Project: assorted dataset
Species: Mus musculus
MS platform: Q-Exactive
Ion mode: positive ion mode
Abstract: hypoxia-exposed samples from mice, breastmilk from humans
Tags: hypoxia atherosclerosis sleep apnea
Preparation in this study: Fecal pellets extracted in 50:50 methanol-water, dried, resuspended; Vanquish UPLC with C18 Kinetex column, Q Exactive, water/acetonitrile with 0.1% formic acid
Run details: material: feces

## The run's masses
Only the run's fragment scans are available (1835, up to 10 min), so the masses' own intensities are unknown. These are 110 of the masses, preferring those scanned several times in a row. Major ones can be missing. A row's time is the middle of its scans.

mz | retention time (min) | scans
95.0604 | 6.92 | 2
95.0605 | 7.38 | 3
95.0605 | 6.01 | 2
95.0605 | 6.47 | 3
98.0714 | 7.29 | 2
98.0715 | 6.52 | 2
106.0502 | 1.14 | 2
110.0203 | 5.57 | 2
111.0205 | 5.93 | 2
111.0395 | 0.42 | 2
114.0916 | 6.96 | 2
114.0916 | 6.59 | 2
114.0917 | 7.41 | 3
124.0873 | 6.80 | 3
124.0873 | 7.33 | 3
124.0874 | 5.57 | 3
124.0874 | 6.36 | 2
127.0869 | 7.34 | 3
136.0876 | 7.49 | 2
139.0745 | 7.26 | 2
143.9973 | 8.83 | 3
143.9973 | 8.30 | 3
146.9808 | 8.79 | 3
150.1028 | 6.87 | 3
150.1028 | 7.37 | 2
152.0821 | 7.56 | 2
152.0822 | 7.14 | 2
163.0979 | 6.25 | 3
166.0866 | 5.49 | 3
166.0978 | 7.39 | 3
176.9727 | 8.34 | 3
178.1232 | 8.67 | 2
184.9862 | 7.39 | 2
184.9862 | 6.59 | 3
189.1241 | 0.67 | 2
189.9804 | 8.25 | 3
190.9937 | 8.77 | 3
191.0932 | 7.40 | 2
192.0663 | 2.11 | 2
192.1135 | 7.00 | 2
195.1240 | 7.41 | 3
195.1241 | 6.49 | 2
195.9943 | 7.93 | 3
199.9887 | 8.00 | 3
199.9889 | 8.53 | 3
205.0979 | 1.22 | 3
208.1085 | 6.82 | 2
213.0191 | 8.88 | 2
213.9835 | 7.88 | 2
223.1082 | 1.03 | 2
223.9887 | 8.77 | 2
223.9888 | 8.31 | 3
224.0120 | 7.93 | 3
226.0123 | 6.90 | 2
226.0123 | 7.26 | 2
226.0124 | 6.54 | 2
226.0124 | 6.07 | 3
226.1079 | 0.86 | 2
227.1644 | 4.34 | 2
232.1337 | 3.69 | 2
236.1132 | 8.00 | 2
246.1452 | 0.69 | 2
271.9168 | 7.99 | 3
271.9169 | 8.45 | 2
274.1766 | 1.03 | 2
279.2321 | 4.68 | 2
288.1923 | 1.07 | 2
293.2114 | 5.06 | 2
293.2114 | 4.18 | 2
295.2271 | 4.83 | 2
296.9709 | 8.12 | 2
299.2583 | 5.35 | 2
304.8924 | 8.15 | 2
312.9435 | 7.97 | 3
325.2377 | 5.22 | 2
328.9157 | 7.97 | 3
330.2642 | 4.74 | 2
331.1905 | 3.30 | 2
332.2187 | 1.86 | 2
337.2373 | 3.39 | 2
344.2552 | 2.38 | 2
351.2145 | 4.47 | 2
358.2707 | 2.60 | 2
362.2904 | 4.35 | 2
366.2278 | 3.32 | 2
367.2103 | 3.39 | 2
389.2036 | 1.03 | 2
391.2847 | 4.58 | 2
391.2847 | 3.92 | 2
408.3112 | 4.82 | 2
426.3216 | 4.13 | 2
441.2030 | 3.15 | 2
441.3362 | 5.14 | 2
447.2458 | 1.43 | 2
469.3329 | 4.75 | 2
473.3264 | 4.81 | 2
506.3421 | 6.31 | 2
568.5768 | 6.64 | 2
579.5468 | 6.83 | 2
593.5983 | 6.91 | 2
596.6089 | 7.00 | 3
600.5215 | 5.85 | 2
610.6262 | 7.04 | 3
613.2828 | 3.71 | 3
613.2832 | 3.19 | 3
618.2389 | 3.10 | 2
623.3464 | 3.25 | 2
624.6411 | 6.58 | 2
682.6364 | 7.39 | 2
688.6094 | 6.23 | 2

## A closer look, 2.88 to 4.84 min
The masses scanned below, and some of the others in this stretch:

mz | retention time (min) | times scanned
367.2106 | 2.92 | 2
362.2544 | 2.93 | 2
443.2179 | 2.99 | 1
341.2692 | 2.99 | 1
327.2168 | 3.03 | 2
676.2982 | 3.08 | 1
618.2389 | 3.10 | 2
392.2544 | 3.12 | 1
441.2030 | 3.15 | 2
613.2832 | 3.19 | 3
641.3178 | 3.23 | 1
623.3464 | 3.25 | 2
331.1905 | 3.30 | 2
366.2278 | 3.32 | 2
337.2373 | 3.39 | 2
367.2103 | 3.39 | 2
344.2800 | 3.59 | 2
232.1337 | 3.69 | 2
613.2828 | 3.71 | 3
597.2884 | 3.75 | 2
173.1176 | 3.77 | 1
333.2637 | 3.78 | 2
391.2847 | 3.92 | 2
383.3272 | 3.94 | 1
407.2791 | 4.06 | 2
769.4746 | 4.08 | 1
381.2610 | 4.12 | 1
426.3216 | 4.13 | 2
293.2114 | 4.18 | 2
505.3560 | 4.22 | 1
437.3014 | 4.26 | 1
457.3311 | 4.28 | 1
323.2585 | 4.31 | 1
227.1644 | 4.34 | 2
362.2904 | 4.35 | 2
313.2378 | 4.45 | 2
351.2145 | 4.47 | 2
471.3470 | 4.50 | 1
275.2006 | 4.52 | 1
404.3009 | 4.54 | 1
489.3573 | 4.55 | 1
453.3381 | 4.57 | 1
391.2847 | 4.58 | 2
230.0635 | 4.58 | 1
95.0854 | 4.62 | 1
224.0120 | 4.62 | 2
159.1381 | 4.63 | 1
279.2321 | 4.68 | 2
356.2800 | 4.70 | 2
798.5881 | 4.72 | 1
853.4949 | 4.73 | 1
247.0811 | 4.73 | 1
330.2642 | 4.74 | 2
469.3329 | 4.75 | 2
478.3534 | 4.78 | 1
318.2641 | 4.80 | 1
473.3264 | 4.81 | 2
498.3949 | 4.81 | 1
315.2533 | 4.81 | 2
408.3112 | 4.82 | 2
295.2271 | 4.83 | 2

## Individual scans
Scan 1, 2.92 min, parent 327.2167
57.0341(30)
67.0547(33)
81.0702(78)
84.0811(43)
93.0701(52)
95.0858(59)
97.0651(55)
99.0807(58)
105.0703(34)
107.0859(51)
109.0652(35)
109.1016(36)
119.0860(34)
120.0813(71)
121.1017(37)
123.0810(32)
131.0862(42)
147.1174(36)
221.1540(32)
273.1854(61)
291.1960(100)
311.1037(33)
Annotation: Mass differences fit 2 H2O to 291.1960, 3 H2O to 273.1854. Low-mass fragments fit 147.1174 C11H15+, 131.0862 C10H11+, 123.0810 C8H11O+, 121.1017 C9H13+, 120.0813 C8H10N+, 119.0860 C9H11+, 109.1016 C8H13+, 109.0652 C7H9O+, 107.0859 C8H11+, 105.0703 C8H9+, 99.0807 C6H11O+, 97.0651 C6H9O+, 95.0858 C7H11+, 93.0701 C7H9+, 84.0811 C5H10N+, 81.0702 C6H9+, 67.0547 C5H7+, 57.0341 C3H5O+. Often a marker: 120.0813 (phenylalanine immonium), 84.0811 (lysine or pipecolate immonium); isomers are possible.

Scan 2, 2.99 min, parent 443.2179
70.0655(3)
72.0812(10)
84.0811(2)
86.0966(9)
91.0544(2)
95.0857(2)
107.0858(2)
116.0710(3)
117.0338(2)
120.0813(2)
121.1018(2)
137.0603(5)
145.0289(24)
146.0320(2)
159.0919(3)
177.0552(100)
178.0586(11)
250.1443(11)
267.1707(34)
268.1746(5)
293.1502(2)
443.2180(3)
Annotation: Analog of Diferuloyl putrescine (COc1cc(C=CC(=O)NCCCCNC(=O)C=Cc2ccc(O)c(OC)c2)ccc1O); mass difference +2.0157, +H2. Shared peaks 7, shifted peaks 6. Likely C24H30N2O6, observed as [M+H]+. The link is tentative.
Peaks: m/z 443.2180 C24H31N2O6+ precursor | m/z 293.1502 C15H21N2O4+ (C9H10O2 lost) | m/z 267.1707 C14H23N2O3+ (C10H8O3 lost) | m/z 250.1443 C14H20NO3+ (C10H11NO3 lost) | m/z 177.0552 C10H9O3+ | m/z 145.0289 C9H5O2+ | m/z 117.0338 C8H5O+

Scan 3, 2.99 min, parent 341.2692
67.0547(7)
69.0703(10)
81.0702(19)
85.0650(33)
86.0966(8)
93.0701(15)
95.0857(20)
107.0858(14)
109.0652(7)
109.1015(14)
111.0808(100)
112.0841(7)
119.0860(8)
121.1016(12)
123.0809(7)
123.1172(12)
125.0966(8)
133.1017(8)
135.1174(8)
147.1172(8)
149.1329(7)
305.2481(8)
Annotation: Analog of FA 18:2;O; mass difference +44.0262, +C2H4O. 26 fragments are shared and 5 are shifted. Ion C20H37O4+, neutral C20H36O4. The formula is firmer than the structure.
Peaks: m/z 305.2481 C20H33O2+ (2 H2O lost) | m/z 149.1329 C11H17+ (C9H20O4 lost) | m/z 147.1172 C11H15+ | m/z 135.1174 C10H15+ | m/z 133.1017 C10H13+ | m/z 125.0966 C8H13O+ | m/z 123.1172 C9H15+ | m/z 123.0809 C8H11O+ | m/z 121.1016 C9H13+ | m/z 119.0860 C9H11+ | m/z 111.0808 C7H11O+ | m/z 109.1015 C8H13+ | m/z 107.0858 C8H11+ | m/z 95.0857 C7H11+ | m/z 93.0701 C7H9+ | m/z 85.0650 C5H9O+ | m/z 81.0702 C6H9+ | m/z 69.0703 C5H9+ | m/z 67.0547 C5H7+

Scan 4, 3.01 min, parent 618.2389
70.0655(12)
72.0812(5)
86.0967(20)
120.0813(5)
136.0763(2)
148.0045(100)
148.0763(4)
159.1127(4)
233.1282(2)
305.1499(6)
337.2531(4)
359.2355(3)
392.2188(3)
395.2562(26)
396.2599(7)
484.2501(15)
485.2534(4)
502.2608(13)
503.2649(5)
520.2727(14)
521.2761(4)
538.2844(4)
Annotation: Likely formula C26H45NO10S2 ([M+Na]+, ion C26H45NNaO10S2+). Estimated probability 0.96. Class: Steroids and steroid derivatives.
Peaks: m/z 520.2727 C26H43NNaO6S+ (H2O4S lost) | m/z 502.2608 C25H42O8S+• | m/z 484.2501 C25H40O7S+• | m/z 337.2531 C24H33O+ | m/z 148.0045 C2H7NNaO3S+ | m/z 120.0813 C8H10N+ | m/z 86.0967 C5H12N+ | m/z 72.0812 C4H10N+ | m/z 70.0655 C4H8N+
Possible structures for C26H45NO10S2 [M+Na]+ (probability): CC(CCC(=O)NCCS(=O)(=O)O)C1CCC2C3C(OS(=O)(=O)O)CC4CC(O)CCC4(C)C3CC(O)C12C 0.10 | 3-Sulfocholyltaurine, CC(CCC(=O)NCCS(=O)(=O)O)C1CCC2C3C(O)CC4CC(OS(=O)(=O)O)CCC4(C)C3CC(O)C12C 0.09 | CC(CCC(=O)NCCS(=O)(=O)O)C1CCC2C3C(OS(=O)(=O)O)C(O)C4CC(O)CCC4(C)C3CCC12C 0.06 | something else 0.75

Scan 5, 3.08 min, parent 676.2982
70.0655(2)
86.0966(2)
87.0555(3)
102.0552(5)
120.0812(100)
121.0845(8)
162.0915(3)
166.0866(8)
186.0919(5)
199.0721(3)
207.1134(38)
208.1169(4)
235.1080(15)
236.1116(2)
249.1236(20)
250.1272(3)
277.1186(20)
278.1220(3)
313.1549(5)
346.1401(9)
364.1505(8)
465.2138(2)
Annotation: Likely formula C35H41N5O9 ([M+H]+, ion C35H42N5O9+). Estimated probability 0.99. Class: Carboxylic acids and derivatives.
Peaks: m/z 364.1505 C17H22N3O6+ | m/z 346.1401 C17H20N3O5+ | m/z 313.1549 C18H21N2O3+ | m/z 277.1186 C14H17N2O4+ | m/z 249.1236 C13H17N2O3+ | m/z 235.1080 C12H15N2O3+ | m/z 207.1134 C11H15N2O2+ | m/z 186.0919 C12H12NO+ | m/z 166.0866 C9H12NO2+ | m/z 120.0812 C8H10N+ | m/z 102.0552 C4H8NO2+
Possible structures for C35H41N5O9 [M+H]+ (probability): NC(Cc1ccccc1)C(=O)NC(CCC(=O)O)C(=O)NC(CO)C(=O)NC(Cc1ccccc1)C(=O)NC(Cc1ccccc1)C(=O)O (in silico) 0.19 | NC(CO)C(=O)NC(Cc1ccccc1)C(=O)NC(CCC(=O)O)C(=O)NC(Cc1ccccc1)C(=O)NC(Cc1ccccc1)C(=O)O (in silico) 0.03 | something else 0.78

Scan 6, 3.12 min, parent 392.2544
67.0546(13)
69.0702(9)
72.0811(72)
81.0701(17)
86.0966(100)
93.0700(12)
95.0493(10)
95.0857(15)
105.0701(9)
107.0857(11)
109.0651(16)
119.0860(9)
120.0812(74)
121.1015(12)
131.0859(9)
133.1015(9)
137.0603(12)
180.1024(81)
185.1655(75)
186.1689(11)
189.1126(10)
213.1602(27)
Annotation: Likely formula C21H33N3O4 ([M+H]+, ion C21H34N3O4+). Estimated probability 0.99. Class: Polypeptides.
Peaks: m/z 213.1602 C11H21N2O2+ (C10H13NO2 lost) | m/z 189.1126 C9H17O4+ | m/z 185.1655 C10H21N2O+ | m/z 180.1024 C10H14NO2+ | m/z 137.0603 C8H9O2+ | m/z 133.1015 C10H13+ | m/z 131.0859 C10H11+ | m/z 121.1015 C9H13+ | m/z 120.0812 C8H10N+ | m/z 119.0860 C9H11+ | m/z 109.0651 C7H9O+ | m/z 107.0857 C8H11+ | m/z 105.0701 C8H9+ | m/z 95.0857 C7H11+ | m/z 95.0493 C6H7O+ | m/z 93.0700 C7H9+ | m/z 86.0966 C5H12N+ | m/z 81.0701 C6H9+ | m/z 72.0811 C4H10N+ | m/z 69.0702 C5H9+ | m/z 67.0546 C5H7+

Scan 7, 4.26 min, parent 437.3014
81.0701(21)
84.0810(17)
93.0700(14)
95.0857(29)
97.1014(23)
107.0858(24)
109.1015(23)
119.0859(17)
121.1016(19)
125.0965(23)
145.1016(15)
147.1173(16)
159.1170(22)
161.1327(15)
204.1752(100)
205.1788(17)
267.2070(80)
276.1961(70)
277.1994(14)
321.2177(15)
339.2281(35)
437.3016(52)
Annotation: Best ion formula, uncertain: C24H41N2O5+. Estimated probability 0.64.
Peaks: m/z 437.3016 C24H41N2O5+ precursor | m/z 339.2281 C18H31N2O4+ (C6H10O lost) | m/z 321.2177 C18H29N2O3+ (C6H12O2 lost) | m/z 276.1961 C17H26NO2+ (C7H15NO3 lost) | m/z 267.2070 C15H27N2O2+ (C9H14O3 lost) | m/z 204.1752 C14H22N+ | m/z 161.1327 C12H17+ | m/z 159.1170 C12H15+ | m/z 147.1173 C11H15+ | m/z 145.1016 C11H13+ | m/z 125.0965 C8H13O+ | m/z 121.1016 C9H13+ | m/z 119.0859 C9H11+ | m/z 109.1015 C8H13+ | m/z 107.0858 C8H11+ | m/z 97.1014 C7H13+ | m/z 95.0857 C7H11+ | m/z 93.0700 C7H9+ | m/z 84.0810 C5H10N+ | m/z 81.0701 C6H9+

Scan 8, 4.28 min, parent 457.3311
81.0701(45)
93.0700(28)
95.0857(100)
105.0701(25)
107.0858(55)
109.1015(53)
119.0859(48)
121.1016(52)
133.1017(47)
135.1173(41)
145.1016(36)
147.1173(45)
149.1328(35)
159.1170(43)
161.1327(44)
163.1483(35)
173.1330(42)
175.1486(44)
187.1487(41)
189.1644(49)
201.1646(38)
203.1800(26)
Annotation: Ion formula C29H45O4+; adduct and structure open. Estimated probability 1.00.
Peaks: m/z 203.1800 C15H23+ | m/z 201.1646 C15H21+ | m/z 189.1644 C14H21+ | m/z 187.1487 C14H19+ | m/z 175.1486 C13H19+ | m/z 173.1330 C13H17+ | m/z 163.1483 C12H19+ | m/z 161.1327 C12H17+ | m/z 159.1170 C12H15+ | m/z 149.1328 C11H17+ | m/z 147.1173 C11H15+ | m/z 145.1016 C11H13+ | m/z 135.1173 C10H15+ | m/z 133.1017 C10H13+ | m/z 121.1016 C9H13+ | m/z 119.0859 C9H11+ | m/z 109.1015 C8H13+ | m/z 107.0858 C8H11+ | m/z 105.0701 C8H9+ | m/z 95.0857 C7H11+ | m/z 93.0700 C7H9+ | m/z 81.0701 C6H9+

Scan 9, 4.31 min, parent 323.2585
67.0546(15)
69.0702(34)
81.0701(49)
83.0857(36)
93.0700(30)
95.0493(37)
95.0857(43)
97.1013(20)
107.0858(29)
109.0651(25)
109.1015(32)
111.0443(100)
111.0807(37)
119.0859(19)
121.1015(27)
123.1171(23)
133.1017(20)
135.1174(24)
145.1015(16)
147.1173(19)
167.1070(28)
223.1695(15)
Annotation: Likely formula C20H34O3 ([M+H]+, ion C20H35O3+). Estimated probability 0.77.
Peaks: m/z 223.1695 C14H23O2+ (C6H12O lost) | m/z 167.1070 C10H15O2+ (C10H20O lost) | m/z 147.1173 C11H15+ (C9H20O3 lost) | m/z 145.1015 C11H13+ | m/z 135.1174 C10H15+ (C10H20O3 lost) | m/z 133.1017 C10H13+ (C10H22O3 lost) | m/z 123.1171 C9H15+ | m/z 121.1015 C9H13+ | m/z 119.0859 C9H11+ | m/z 111.0807 C7H11O+ | m/z 111.0443 C6H7O2+ | m/z 109.1015 C8H13+ | m/z 109.0651 C7H9O+ | m/z 107.0858 C8H11+ | m/z 97.1013 C7H13+ | m/z 95.0857 C7H11+ | m/z 95.0493 C6H7O+ | m/z 93.0700 C7H9+ | m/z 83.0857 C6H11+ | m/z 81.0701 C6H9+ | m/z 69.0702 C5H9+ | m/z 67.0546 C5H7+

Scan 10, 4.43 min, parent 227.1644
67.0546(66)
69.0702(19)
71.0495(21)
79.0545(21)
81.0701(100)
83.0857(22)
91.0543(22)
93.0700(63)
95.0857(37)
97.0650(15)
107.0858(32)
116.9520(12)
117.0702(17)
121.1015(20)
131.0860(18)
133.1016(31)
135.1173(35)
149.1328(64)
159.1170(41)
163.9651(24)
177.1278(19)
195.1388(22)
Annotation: Likely formula C13H22O3 ([M+H]+, ion C13H23O3+). Estimated probability 0.76. Class: Fatty Acyls.
Peaks: m/z 195.1388 C12H19O2+ (CH4O lost) | m/z 177.1278 C12H17O+ | m/z 159.1170 C12H15+ | m/z 149.1328 C11H17+ (C2H6O3 lost) | m/z 135.1173 C10H15+ (C3H8O3 lost) | m/z 133.1016 C10H13+ | m/z 131.0860 C10H11+ | m/z 121.1015 C9H13+ (C4H10O3 lost) | m/z 117.0702 C9H9+ | m/z 107.0858 C8H11+ (C5H12O3 lost) | m/z 97.0650 C6H9O+ (C7H14O2 lost) | m/z 95.0857 C7H11+ (C6H12O3 lost) | m/z 93.0700 C7H9+ (C6H14O3 lost) | m/z 91.0543 C7H7+ | m/z 83.0857 C6H11+ (C7H12O3 lost) | m/z 81.0701 C6H9+ (C7H14O3 lost) | m/z 79.0545 C6H7+ (C7H16O3 lost) | m/z 71.0495 C4H7O+ (C9H16O2 lost) | m/z 69.0702 C5H9+ (C8H14O3 lost) | m/z 67.0546 C5H7+ (C8H16O3 lost)

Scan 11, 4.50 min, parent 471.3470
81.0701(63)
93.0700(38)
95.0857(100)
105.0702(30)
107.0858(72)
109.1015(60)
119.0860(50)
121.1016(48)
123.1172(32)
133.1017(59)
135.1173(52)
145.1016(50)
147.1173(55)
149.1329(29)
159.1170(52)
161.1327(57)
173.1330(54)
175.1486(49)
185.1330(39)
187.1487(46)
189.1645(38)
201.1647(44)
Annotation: Ion formula C30H47O4+; adduct and structure open. Estimated probability 1.00. Class: Prenol lipids.
Peaks: m/z 201.1647 C15H21+ | m/z 189.1645 C14H21+ | m/z 187.1487 C14H19+ | m/z 185.1330 C14H17+ | m/z 175.1486 C13H19+ | m/z 173.1330 C13H17+ | m/z 161.1327 C12H17+ | m/z 159.1170 C12H15+ | m/z 149.1329 C11H17+ | m/z 147.1173 C11H15+ | m/z 145.1016 C11H13+ | m/z 135.1173 C10H15+ | m/z 133.1017 C10H13+ | m/z 123.1172 C9H15+ | m/z 121.1016 C9H13+ | m/z 119.0860 C9H11+ | m/z 109.1015 C8H13+ | m/z 107.0858 C8H11+ | m/z 105.0702 C8H9+ | m/z 95.0857 C7H11+ | m/z 93.0700 C7H9+ | m/z 81.0701 C6H9+

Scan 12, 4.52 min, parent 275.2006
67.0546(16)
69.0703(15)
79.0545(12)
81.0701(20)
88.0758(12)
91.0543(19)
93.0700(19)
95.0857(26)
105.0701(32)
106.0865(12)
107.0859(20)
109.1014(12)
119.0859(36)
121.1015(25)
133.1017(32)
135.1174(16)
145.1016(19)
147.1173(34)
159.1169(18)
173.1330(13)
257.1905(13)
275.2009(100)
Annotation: Formula only (level 4): ion C18H27O2+; adduct uncertain.
Peaks: m/z 275.2009 C18H27O2+ precursor | m/z 257.1905 C18H25O+ (H2O lost) | m/z 173.1330 C13H17+ (C5H10O2 lost) | m/z 159.1169 C12H15+ (C6H12O2 lost) | m/z 147.1173 C11H15+ (C7H12O2 lost) | m/z 145.1016 C11H13+ (C7H14O2 lost) | m/z 135.1174 C10H15+ (C8H12O2 lost) | m/z 133.1017 C10H13+ (C8H14O2 lost) | m/z 121.1015 C9H13+ (C9H14O2 lost) | m/z 119.0859 C9H11+ (C9H16O2 lost) | m/z 109.1014 C8H13+ (C10H14O2 lost) | m/z 107.0859 C8H11+ (C10H16O2 lost) | m/z 105.0701 C8H9+ (C10H18O2 lost) | m/z 95.0857 C7H11+ (C11H16O2 lost) | m/z 93.0700 C7H9+ (C11H18O2 lost) | m/z 91.0543 C7H7+ (C11H20O2 lost) | m/z 81.0701 C6H9+ (C12H18O2 lost) | m/z 79.0545 C6H7+ (C12H20O2 lost) | m/z 69.0703 C5H9+ | m/z 67.0546 C5H7+

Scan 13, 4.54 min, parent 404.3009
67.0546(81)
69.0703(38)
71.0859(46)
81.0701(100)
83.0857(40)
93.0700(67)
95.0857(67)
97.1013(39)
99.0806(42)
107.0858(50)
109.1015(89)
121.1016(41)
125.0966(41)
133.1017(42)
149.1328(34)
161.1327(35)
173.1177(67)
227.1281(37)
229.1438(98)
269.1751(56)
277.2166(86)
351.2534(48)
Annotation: Likely formula C21H38O6 ([M+NH4]+, ion C21H42NO6+). Estimated probability 0.97.
Peaks: m/z 351.2534 C21H35O4+ (2 H2O + NH3 lost) | m/z 277.2166 C18H29O2+ | m/z 229.1438 C12H21O4+ (C9H21NO2 lost) | m/z 173.1177 C9H17O3+ | m/z 161.1327 C12H17+ | m/z 149.1328 C11H17+ | m/z 133.1017 C10H13+ | m/z 125.0966 C8H13O+ | m/z 121.1016 C9H13+ | m/z 109.1015 C8H13+ | m/z 107.0858 C8H11+ | m/z 99.0806 C6H11O+ | m/z 97.1013 C7H13+ | m/z 95.0857 C7H11+ | m/z 93.0700 C7H9+ | m/z 83.0857 C6H11+ | m/z 81.0701 C6H9+ | m/z 71.0859 C5H11+ | m/z 69.0703 C5H9+ | m/z 67.0546 C5H7+

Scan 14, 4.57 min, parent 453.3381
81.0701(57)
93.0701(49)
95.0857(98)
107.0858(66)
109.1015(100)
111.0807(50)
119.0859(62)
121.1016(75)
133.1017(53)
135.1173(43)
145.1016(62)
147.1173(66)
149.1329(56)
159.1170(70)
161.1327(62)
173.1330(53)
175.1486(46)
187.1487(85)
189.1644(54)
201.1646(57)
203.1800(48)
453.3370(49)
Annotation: Ion formula C30H45O3+; adduct and structure open. Estimated probability 1.00.
Peaks: m/z 453.3370 C30H45O3+ precursor | m/z 203.1800 C15H23+ | m/z 201.1646 C15H21+ | m/z 189.1644 C14H21+ | m/z 187.1487 C14H19+ | m/z 175.1486 C13H19+ | m/z 173.1330 C13H17+ | m/z 161.1327 C12H17+ | m/z 159.1170 C12H15+ | m/z 149.1329 C11H17+ | m/z 147.1173 C11H15+ | m/z 145.1016 C11H13+ | m/z 135.1173 C10H15+ | m/z 133.1017 C10H13+ | m/z 121.1016 C9H13+ | m/z 119.0859 C9H11+ | m/z 111.0807 C7H11O+ | m/z 109.1015 C8H13+ | m/z 107.0858 C8H11+ | m/z 95.0857 C7H11+ | m/z 93.0701 C7H9+ | m/z 81.0701 C6H9+

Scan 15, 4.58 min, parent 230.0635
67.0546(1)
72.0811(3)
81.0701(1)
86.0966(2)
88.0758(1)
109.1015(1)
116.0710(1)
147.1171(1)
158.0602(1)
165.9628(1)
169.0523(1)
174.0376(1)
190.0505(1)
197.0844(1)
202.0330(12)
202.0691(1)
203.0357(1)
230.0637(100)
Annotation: Likely formula C13H11NOS ([M+H]+, ion C13H12NOS+). Estimated probability 0.87.
Peaks: m/z 230.0637 C13H12NOS+ precursor | m/z 202.0691 C12H12NS+ (CO lost) | m/z 202.0330 C11H8NOS+ (C2H4 lost) | m/z 197.0844 C13H11NO+• | m/z 174.0376 C10H8NS+ (C3H4O lost) | m/z 158.0602 C10H8NO+ (C3H4S lost) | m/z 67.0546 C5H7+ (C8H5NOS lost)
Possible structures for C13H11NOS [M+H]+ (probability): CCN1C(=O)c2cccc3c(S)ccc1c23 (in silico) 0.20 | something else 0.80

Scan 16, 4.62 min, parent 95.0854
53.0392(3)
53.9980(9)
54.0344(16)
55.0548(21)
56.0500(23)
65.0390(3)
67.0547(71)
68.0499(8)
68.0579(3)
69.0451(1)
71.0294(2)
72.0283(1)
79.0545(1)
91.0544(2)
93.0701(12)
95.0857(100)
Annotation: Ion formula C7H11+; adduct and structure open. Estimated probability 0.95.
Peaks: m/z 95.0857 C7H11+ precursor | m/z 67.0547 C5H7+ (C2H4 lost) | m/z 65.0390 C5H5+ (C2H6 lost) | m/z 55.0548 C4H7+ (C3H4 lost)

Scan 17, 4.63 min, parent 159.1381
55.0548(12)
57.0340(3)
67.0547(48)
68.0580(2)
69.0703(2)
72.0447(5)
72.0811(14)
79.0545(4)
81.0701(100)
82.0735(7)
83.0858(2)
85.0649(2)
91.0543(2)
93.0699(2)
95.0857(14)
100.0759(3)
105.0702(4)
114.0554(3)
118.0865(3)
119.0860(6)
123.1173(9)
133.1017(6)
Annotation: Likely formula C9H18O2 ([M+H]+, ion C9H19O2+). Estimated probability 0.91.
Peaks: m/z 123.1173 C9H15+ (2 H2O lost) | m/z 95.0857 C7H11+ | m/z 81.0701 C6H9+ | m/z 79.0545 C6H7+ | m/z 67.0547 C5H7+ | m/z 55.0548 C4H7+ (C5H12O2 lost)

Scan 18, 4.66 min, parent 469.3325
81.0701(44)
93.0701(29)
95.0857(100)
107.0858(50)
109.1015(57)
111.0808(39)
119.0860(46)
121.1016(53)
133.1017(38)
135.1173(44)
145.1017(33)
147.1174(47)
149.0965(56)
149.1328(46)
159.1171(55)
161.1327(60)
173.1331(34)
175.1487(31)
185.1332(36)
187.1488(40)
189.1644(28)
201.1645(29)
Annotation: Ion formula C30H45O4+; adduct and structure open. Estimated probability 1.00. Class: Prenol lipids.
Peaks: m/z 201.1645 C15H21+ | m/z 189.1644 C14H21+ | m/z 187.1488 C14H19+ | m/z 185.1332 C14H17+ | m/z 175.1487 C13H19+ | m/z 173.1331 C13H17+ | m/z 161.1327 C12H17+ | m/z 159.1171 C12H15+ | m/z 149.1328 C11H17+ | m/z 149.0965 C10H13O+ | m/z 147.1174 C11H15+ | m/z 145.1017 C11H13+ | m/z 135.1173 C10H15+ | m/z 133.1017 C10H13+ | m/z 121.1016 C9H13+ | m/z 119.0860 C9H11+ | m/z 111.0808 C7H11O+ | m/z 109.1015 C8H13+ | m/z 107.0858 C8H11+ | m/z 95.0857 C7H11+ | m/z 93.0701 C7H9+ | m/z 81.0701 C6H9+

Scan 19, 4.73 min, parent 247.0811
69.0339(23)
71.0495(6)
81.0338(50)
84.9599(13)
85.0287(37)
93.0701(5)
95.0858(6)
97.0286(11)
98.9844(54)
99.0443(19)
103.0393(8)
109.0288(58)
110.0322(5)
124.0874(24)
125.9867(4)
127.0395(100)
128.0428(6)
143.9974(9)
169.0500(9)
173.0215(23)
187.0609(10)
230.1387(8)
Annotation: Ion formula C10H15O7+; adduct and structure open. Estimated probability 1.00.
Peaks: m/z 187.0609 C8H11O5+ (C2H4O2 lost) | m/z 169.0500 C8H9O4+ (C2H6O3 lost) | m/z 127.0395 C6H7O3+ (C4H8O4 lost) | m/z 109.0288 C6H5O2+ (C4H10O5 lost) | m/z 103.0393 C4H7O3+ (C6H8O4 lost) | m/z 99.0443 C5H7O2+ (C5H8O5 lost) | m/z 97.0286 C5H5O2+ (C5H10O5 lost) | m/z 95.0858 C7H11+ (C3H4O7 lost) | m/z 93.0701 C7H9+ (C3H6O7 lost) | m/z 85.0287 C4H5O2+ (C6H10O5 lost) | m/z 81.0338 C5H5O+ (C5H10O6 lost) | m/z 71.0495 C4H7O+ (C6H8O6 lost) | m/z 69.0339 C4H5O+ (C6H10O6 lost)
Possible structures (probability): CC(=O)OC1C2COC(O2)C(OC(C)=O)C1O as [M+H]+ 0.09 | cellulose acetate, CC(=O)OCC1OC(O)C(OC(C)=O)C(O)C1O as [M+H-H2O]+ 0.05 | CC(=O)OC1C2OCC(O2)C(O)C1OC(C)=O as [M+H]+ 0.04 | CC(=O)OCC1OC(O)(COC(C)=O)C(O)C1O as [M+H-H2O]+ 0.04 | something else 0.78

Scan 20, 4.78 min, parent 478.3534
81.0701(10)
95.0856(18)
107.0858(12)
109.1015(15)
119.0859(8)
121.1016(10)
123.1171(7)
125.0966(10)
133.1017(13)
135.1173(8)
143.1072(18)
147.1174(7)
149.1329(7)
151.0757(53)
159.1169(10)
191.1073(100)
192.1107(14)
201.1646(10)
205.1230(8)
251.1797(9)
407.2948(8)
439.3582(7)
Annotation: Likely formula C28H44O5 ([M+NH4]+, ion C28H48NO5+). Estimated probability 0.98. Class: Prenol lipids.
Peaks: m/z 407.2948 C28H39O2+ | m/z 251.1797 C19H23+ | m/z 205.1230 C13H17O2+ | m/z 201.1646 C15H21+ | m/z 191.1073 C12H15O2+ | m/z 159.1169 C12H15+ | m/z 151.0757 C9H11O2+ | m/z 149.1329 C11H17+ | m/z 147.1174 C11H15+ | m/z 143.1072 C8H15O2+ | m/z 135.1173 C10H15+ | m/z 133.1017 C10H13+ | m/z 125.0966 C8H13O+ | m/z 123.1171 C9H15+ | m/z 121.1016 C9H13+ | m/z 119.0859 C9H11+ | m/z 109.1015 C8H13+ | m/z 107.0858 C8H11+ | m/z 95.0856 C7H11+ | m/z 81.0701 C6H9+

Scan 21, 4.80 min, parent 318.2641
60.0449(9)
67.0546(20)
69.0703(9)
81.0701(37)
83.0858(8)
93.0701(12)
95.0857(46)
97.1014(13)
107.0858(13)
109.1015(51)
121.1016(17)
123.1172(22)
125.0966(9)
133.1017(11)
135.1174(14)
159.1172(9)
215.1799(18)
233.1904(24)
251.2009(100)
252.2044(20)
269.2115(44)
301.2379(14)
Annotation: Ion formula C17H36NO4+; adduct and structure open. Estimated probability 0.98. Class: Fatty Acyls.
Peaks: m/z 301.2379 C17H33O4+ (NH3 lost) | m/z 269.2115 C16H29O3+ | m/z 251.2009 C16H27O2+ | m/z 233.1904 C16H25O+ | m/z 215.1799 C16H23+ | m/z 159.1172 C12H15+ | m/z 135.1174 C10H15+ | m/z 133.1017 C10H13+ | m/z 125.0966 C8H13O+ | m/z 123.1172 C9H15+ | m/z 121.1016 C9H13+ | m/z 109.1015 C8H13+ | m/z 107.0858 C8H11+ | m/z 97.1014 C7H13+ | m/z 95.0857 C7H11+ | m/z 93.0701 C7H9+ | m/z 83.0858 C6H11+ | m/z 81.0701 C6H9+ | m/z 69.0703 C5H9+ | m/z 67.0546 C5H7+

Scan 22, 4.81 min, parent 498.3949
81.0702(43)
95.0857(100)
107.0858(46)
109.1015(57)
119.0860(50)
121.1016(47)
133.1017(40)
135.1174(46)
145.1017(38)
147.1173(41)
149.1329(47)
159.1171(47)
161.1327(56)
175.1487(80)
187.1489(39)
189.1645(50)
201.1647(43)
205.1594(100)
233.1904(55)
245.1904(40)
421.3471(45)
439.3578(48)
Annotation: Ion formula C32H52NO3+; adduct and structure open. Estimated probability 0.97.
Peaks: m/z 439.3578 C30H47O2+ (C2H5NO lost) | m/z 421.3471 C30H45O+ (C2H7NO2 lost) | m/z 245.1904 C17H25O+ | m/z 233.1904 C16H25O+ | m/z 205.1594 C14H21O+ | m/z 201.1647 C15H21+ | m/z 189.1645 C14H21+ | m/z 187.1489 C14H19+ | m/z 175.1487 C13H19+ | m/z 161.1327 C12H17+ | m/z 159.1171 C12H15+ | m/z 149.1329 C11H17+ | m/z 147.1173 C11H15+ | m/z 145.1017 C11H13+ | m/z 135.1174 C10H15+ | m/z 133.1017 C10H13+ | m/z 121.1016 C9H13+ | m/z 119.0860 C9H11+ | m/z 109.1015 C8H13+ | m/z 107.0858 C8H11+ | m/z 95.0857 C7H11+ | m/z 81.0702 C6H9+

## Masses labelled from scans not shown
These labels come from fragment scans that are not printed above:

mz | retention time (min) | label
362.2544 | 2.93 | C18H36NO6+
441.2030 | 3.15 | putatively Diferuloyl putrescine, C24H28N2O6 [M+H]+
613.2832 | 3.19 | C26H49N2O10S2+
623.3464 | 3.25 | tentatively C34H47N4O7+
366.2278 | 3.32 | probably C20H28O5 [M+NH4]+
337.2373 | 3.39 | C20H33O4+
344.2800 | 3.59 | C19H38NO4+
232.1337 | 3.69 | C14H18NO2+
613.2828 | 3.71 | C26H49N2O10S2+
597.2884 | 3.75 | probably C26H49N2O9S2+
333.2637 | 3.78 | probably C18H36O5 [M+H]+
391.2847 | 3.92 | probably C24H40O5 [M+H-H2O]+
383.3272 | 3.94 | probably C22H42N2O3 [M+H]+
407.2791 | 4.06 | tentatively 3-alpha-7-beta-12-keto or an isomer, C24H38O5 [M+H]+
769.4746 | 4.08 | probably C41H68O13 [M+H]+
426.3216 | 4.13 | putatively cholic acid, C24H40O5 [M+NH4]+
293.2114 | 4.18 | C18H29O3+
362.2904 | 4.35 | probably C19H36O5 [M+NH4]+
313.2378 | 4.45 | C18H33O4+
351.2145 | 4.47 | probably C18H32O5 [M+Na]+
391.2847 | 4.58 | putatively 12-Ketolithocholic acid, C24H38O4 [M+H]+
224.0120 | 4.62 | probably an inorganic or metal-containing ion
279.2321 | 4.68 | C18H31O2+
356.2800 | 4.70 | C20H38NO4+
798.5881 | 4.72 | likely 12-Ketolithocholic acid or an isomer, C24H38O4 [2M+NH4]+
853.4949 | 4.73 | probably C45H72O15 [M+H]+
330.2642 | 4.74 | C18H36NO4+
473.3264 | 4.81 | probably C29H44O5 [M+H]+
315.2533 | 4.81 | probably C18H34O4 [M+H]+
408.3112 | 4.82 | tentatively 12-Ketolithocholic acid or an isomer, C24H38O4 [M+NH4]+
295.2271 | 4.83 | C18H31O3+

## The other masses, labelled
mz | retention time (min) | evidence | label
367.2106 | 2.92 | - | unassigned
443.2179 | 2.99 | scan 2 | probably C24H30N2O6 [M+H]+
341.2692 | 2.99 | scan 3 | C20H37O4+
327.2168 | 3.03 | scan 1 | unassigned
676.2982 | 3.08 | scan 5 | probably C35H41N5O9 [M+H]+
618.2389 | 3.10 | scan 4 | probably C26H45NO10S2 [M+Na]+
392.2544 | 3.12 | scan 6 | probably C21H33N3O4 [M+H]+
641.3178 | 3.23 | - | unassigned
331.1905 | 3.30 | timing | probably [M+H-H2O]+ of the molecule that gives 366.2278 (C20H28O5)
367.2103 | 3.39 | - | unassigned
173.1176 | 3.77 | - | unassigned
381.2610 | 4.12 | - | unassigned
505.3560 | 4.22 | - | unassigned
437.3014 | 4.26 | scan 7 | tentatively C24H41N2O5+
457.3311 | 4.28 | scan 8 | C29H45O4+
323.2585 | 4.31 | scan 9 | probably C20H34O3 [M+H]+
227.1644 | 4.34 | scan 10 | probably C13H22O3 [M+H]+
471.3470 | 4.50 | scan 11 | C30H47O4+
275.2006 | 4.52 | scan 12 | C18H27O2+
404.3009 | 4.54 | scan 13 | probably C21H38O6 [M+NH4]+
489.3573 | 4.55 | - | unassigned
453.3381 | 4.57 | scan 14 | C30H45O3+
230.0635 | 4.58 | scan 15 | probably C13H11NOS [M+H]+
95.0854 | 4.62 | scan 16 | C7H11+
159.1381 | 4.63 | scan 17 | probably C9H18O2 [M+H]+
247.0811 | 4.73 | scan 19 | C10H15O7+
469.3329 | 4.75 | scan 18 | C30H45O4+
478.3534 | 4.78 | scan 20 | probably C28H44O5 [M+NH4]+
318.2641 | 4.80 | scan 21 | C17H36NO4+
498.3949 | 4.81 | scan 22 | C32H52NO3+

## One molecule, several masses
- At 3.32 min, 2 masses probably come from one molecule, C20H28O5: 366.2278 [M+NH4]+ and 331.1905 [M+H-H2O]+.